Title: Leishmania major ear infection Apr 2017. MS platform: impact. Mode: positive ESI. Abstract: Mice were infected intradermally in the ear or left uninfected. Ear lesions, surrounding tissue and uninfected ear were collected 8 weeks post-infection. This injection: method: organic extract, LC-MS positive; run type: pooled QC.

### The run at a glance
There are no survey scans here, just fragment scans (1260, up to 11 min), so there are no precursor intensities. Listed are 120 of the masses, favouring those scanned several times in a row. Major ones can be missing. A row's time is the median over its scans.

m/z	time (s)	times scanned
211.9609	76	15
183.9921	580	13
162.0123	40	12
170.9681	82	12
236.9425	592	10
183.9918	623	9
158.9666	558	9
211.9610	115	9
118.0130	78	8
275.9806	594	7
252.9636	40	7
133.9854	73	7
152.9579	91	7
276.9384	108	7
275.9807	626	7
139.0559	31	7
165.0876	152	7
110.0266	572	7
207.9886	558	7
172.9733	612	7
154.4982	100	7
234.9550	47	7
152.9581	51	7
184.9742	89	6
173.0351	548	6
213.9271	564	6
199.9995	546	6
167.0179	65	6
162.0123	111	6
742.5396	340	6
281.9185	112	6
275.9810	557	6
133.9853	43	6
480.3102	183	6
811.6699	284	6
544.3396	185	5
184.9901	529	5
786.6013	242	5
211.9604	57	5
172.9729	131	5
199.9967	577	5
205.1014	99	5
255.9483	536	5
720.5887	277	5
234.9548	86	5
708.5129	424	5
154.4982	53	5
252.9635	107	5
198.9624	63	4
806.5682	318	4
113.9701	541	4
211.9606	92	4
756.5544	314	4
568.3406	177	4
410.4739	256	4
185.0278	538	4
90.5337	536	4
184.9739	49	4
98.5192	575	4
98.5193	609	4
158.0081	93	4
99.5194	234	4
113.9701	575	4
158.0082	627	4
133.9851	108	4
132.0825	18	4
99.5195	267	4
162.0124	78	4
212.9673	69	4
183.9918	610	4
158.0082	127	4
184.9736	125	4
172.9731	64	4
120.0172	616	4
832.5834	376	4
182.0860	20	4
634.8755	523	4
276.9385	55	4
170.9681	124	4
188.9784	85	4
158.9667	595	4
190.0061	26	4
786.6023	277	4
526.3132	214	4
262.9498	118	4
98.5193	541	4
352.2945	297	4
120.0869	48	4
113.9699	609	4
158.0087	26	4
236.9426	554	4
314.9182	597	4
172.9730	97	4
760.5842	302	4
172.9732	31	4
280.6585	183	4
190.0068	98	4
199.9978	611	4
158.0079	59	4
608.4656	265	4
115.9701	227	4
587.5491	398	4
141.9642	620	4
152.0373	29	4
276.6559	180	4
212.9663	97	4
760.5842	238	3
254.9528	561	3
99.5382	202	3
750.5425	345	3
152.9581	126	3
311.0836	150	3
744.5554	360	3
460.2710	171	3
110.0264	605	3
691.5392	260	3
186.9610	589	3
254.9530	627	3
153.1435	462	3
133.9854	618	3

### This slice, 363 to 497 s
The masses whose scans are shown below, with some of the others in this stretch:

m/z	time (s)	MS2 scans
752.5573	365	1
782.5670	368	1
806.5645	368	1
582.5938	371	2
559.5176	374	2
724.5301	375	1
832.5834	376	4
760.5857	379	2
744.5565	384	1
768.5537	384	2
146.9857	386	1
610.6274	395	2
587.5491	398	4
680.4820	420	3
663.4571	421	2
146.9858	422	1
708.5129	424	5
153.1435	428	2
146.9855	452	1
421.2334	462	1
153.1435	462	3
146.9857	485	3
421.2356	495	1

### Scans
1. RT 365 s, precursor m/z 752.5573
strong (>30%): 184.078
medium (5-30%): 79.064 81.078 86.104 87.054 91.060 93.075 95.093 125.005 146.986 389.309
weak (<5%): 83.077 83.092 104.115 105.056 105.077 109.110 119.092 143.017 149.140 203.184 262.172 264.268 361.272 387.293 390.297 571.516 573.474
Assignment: Tentative composition C43H79NO7P+.
Peak formulas, by exact mass: 105.056 = C4H9O3+; 146.986 = C4H4O4P+; 184.078 = C12H10NO+; 387.293 = C25H39O3+; 389.309 = C25H41O3+

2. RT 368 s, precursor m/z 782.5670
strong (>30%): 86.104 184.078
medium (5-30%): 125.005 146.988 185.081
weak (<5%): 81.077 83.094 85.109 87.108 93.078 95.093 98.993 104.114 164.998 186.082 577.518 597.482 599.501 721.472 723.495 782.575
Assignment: Likely formula C44H80NO8P ([M+H]+, ion C44H81NO8P+). (p = 0.83).
Peak formulas, by exact mass: 184.078 = C12H10NO+; 782.575 = precursor

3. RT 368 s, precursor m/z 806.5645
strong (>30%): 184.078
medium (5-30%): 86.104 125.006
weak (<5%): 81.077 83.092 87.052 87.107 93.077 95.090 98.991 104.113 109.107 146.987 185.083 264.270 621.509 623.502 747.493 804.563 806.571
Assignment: Likely the lipid PC 38:6 (C46H80NO8P, [M+H]+). This scan alone may not settle the call. (p = 0.77).
Peak formulas, by exact mass: 184.078 = C12H10NO+; 806.571 = precursor

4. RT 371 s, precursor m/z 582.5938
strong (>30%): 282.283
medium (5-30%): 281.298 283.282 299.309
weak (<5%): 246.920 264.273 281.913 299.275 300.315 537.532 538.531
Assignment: [M+NH4]+ of C36H72N2O2; probably N-[2-(hexadecanoylamino)ethyl]octadecanamide, CCCCCCCCCCCCCCCCCC(=O)NCCNC(=O)CCCCCCCCCCCCCCC or a near isomer. (p = 0.70).
Peak formulas, by exact mass: 281.298 = C18H37N2+; 282.283 = C18H36NO+; 299.309 = C18H39N2O+

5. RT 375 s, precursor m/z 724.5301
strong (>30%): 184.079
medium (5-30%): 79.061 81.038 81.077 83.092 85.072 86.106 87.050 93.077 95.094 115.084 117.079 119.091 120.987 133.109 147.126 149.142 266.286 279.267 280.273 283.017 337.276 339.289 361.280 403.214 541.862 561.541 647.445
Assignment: Tentative composition C41H75NO7P+. Some main peaks are unassigned, so the spectrum may be mixed.

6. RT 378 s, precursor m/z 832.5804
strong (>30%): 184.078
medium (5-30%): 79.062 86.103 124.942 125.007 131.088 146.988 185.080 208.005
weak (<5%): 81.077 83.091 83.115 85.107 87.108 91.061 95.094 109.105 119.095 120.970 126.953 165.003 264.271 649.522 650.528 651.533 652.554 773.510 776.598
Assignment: Likely formula C48H82NO8P ([M+H]+, ion C48H83NO8P+). (p = 0.85).
Peak formulas, by exact mass: 184.078 = C12H10NO+; 773.510 = C45H74O8P+

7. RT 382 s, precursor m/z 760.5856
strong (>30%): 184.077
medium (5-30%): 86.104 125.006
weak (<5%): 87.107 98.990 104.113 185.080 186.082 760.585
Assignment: Likely formula C42H82NO8P ([M+H]+, ion C42H83NO8P+). This scan alone may not settle the call. (p = 0.89).
Peak formulas, by exact mass: 184.077 = C12H10NO+; 760.585 = precursor

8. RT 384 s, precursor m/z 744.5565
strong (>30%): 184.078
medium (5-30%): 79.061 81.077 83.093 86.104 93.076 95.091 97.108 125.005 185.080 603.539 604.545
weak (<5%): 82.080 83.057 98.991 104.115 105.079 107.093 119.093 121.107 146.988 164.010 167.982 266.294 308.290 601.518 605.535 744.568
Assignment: Ion formula C41H79NO8P+; adduct and structure open. (p = 0.93).
Peak formulas, by exact mass: 184.078 = C12H10NO+; 603.539 = C39H71O4+

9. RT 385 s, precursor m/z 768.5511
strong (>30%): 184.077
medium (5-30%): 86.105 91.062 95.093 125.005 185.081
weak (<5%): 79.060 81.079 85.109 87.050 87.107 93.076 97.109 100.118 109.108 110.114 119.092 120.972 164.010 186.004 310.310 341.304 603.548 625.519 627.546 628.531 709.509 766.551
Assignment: Tentative composition C43H79NO8P+.
Peak formulas, by exact mass: 184.077 = C12H10NO+; 628.531 = C40H70NO4+

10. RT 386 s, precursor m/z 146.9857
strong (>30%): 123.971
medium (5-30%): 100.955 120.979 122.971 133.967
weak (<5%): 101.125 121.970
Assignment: Reads as inorganic or metal-containing ion. (p = 0.80)

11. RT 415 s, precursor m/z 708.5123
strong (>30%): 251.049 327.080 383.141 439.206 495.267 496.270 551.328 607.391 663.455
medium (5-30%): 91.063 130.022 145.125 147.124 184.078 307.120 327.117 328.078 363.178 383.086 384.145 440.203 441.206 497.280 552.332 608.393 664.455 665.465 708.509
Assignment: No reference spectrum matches. No formula scored well. Precursor loses C2H7N to 663.455.

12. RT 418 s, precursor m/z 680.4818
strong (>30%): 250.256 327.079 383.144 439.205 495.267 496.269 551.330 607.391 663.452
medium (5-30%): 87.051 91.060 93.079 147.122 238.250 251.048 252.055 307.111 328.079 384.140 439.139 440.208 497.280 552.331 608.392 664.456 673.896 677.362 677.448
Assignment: Tentative composition C42H67NO4P+. (p = 0.71).
Peak formulas, by exact mass: 250.256 = C17H32N+; 251.048 = C12H12O4P+; 327.079 = C18H16O4P+; 383.144 = C22H24O4P+; 384.140 = C21H23NO4P+; 439.205 = C26H32O4P+; 495.267 = C30H40O4P+; 497.280 = C30H42O4P+; 551.330 = C34H48O4P+; 607.391 = C38H56O4P+; 663.452 = C42H64O4P+

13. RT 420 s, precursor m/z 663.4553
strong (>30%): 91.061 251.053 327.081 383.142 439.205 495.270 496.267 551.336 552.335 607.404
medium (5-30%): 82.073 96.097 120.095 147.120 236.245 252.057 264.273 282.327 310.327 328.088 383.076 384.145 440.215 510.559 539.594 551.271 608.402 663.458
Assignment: [M+H]+ of C42H63O4P; a weak lead is Tris(2,4-di-tert-butylphenyl)phosphate, CC(C)(C)c1ccc(OP(=O)(Oc2ccc(C(C)(C)C)cc2C(C)(C)C)Oc2ccc(C(C)(C)C)cc2C(C)(C)C)c(C(C)(C)C)c1 or something close to it. (p = 0.58). Class: Organic phosphoric acids and derivatives.
Peak formulas, by exact mass: 383.142 = C22H24O4P+; 439.205 = C26H32O4P+; 495.270 = C30H40O4P+; 551.336 = C34H48O4P+; 663.458 = precursor
Chance of each structure for C42H63O4P [M+H]+: Tris(2,4-di-tert-butylphenyl)phosphate, CC(C)(C)c1ccc(OP(=O)(Oc2ccc(C(C)(C)C)cc2C(C)(C)C)Oc2ccc(C(C)(C)C)cc2C(C)(C)C)c(C(C)(C)C)c1 43%; tris(2,6-ditert-butylphenyl) phosphate, CC(C)(C)c1cccc(C(C)(C)C)c1OP(=O)(Oc1c(C(C)(C)C)cccc1C(C)(C)C)Oc1c(C(C)(C)C)cccc1C(C)(C)C 4%; not listed 53%

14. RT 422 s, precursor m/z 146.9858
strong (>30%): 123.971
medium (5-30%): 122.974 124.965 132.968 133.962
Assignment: Reads as inorganic or metal-containing ion. This scan alone may not settle the call. (p = 0.68)

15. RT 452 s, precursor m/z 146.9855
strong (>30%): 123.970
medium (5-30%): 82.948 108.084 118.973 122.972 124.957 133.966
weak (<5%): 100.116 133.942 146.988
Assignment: Reads as inorganic or metal-containing ion. This scan alone may not settle the call. (p = 0.68)

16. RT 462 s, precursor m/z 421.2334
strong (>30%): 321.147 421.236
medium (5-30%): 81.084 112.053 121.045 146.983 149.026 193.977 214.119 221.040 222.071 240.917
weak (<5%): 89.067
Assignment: [M+Na]+ of C18H39O7P, probably Tri(butoxyethyl)phosphate, CCCCOCCOP(=O)(OCCOCCCC)OCCOCCCC.

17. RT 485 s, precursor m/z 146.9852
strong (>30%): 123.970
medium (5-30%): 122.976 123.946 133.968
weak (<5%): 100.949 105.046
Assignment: Reads as copper adduct ion (CuC3H6N3+). (p = 0.64)

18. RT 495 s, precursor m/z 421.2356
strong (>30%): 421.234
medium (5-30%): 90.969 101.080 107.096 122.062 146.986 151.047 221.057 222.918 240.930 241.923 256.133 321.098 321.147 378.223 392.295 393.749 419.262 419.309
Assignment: [M+Na]+ of C18H39O7P, probably Tri(butoxyethyl)phosphate, CCCCOCCOP(=O)(OCCOCCCC)OCCOCCCC.

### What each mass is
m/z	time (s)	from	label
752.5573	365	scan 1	tentatively C43H79NO7P+
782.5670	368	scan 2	probably C44H80NO8P [M+H]+
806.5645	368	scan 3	likely PC 38:6, C46H80NO8P [M+H]+
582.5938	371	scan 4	likely N-[2-(hexadecanoylamino)ethyl]octadecanamide or an isomer, C36H72N2O2 [M+NH4]+, usually a lab contaminant
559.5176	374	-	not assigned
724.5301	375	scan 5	tentatively C41H75NO7P+ (the spectrum may be mixed)
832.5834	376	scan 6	probably C48H82NO8P [M+H]+
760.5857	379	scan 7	probably C42H82NO8P [M+H]+
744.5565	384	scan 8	C41H79NO8P+
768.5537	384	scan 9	tentatively C43H79NO8P+
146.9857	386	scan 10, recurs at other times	probably an inorganic or metal-containing ion (perhaps background, or a peak's tail)
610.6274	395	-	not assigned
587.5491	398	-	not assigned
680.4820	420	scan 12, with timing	probably [M+NH4]+ of the molecule that gives 663.4571 (tentatively Tris(2,4-di-tert-butylphenyl)phosphate or an isomer), usually a lab contaminant
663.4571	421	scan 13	tentatively Tris(2,4-di-tert-butylphenyl)phosphate or an isomer, C42H63O4P [M+H]+, usually a lab contaminant
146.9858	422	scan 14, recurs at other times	probably an inorganic or metal-containing ion (perhaps background, or a peak's tail)
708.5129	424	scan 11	not assigned
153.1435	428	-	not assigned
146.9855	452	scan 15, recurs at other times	probably an inorganic or metal-containing ion (perhaps background, or a peak's tail)
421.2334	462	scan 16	likely Tri(butoxyethyl)phosphate, C18H39O7P [M+Na]+, usually a lab contaminant
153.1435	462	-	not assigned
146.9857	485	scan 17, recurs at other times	probably a copper adduct ion (perhaps background, or a peak's tail)
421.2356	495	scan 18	likely Tri(butoxyethyl)phosphate, C18H39O7P [M+Na]+, usually a lab contaminant

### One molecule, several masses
- At 421 s, 2 masses probably come from one molecule, tentatively Tris(2,4-di-tert-butylphenyl)phosphate or an isomer (C42H63O4P), usually a lab contaminant: 663.4571 [M+H]+ and 680.4820 [M+NH4]+.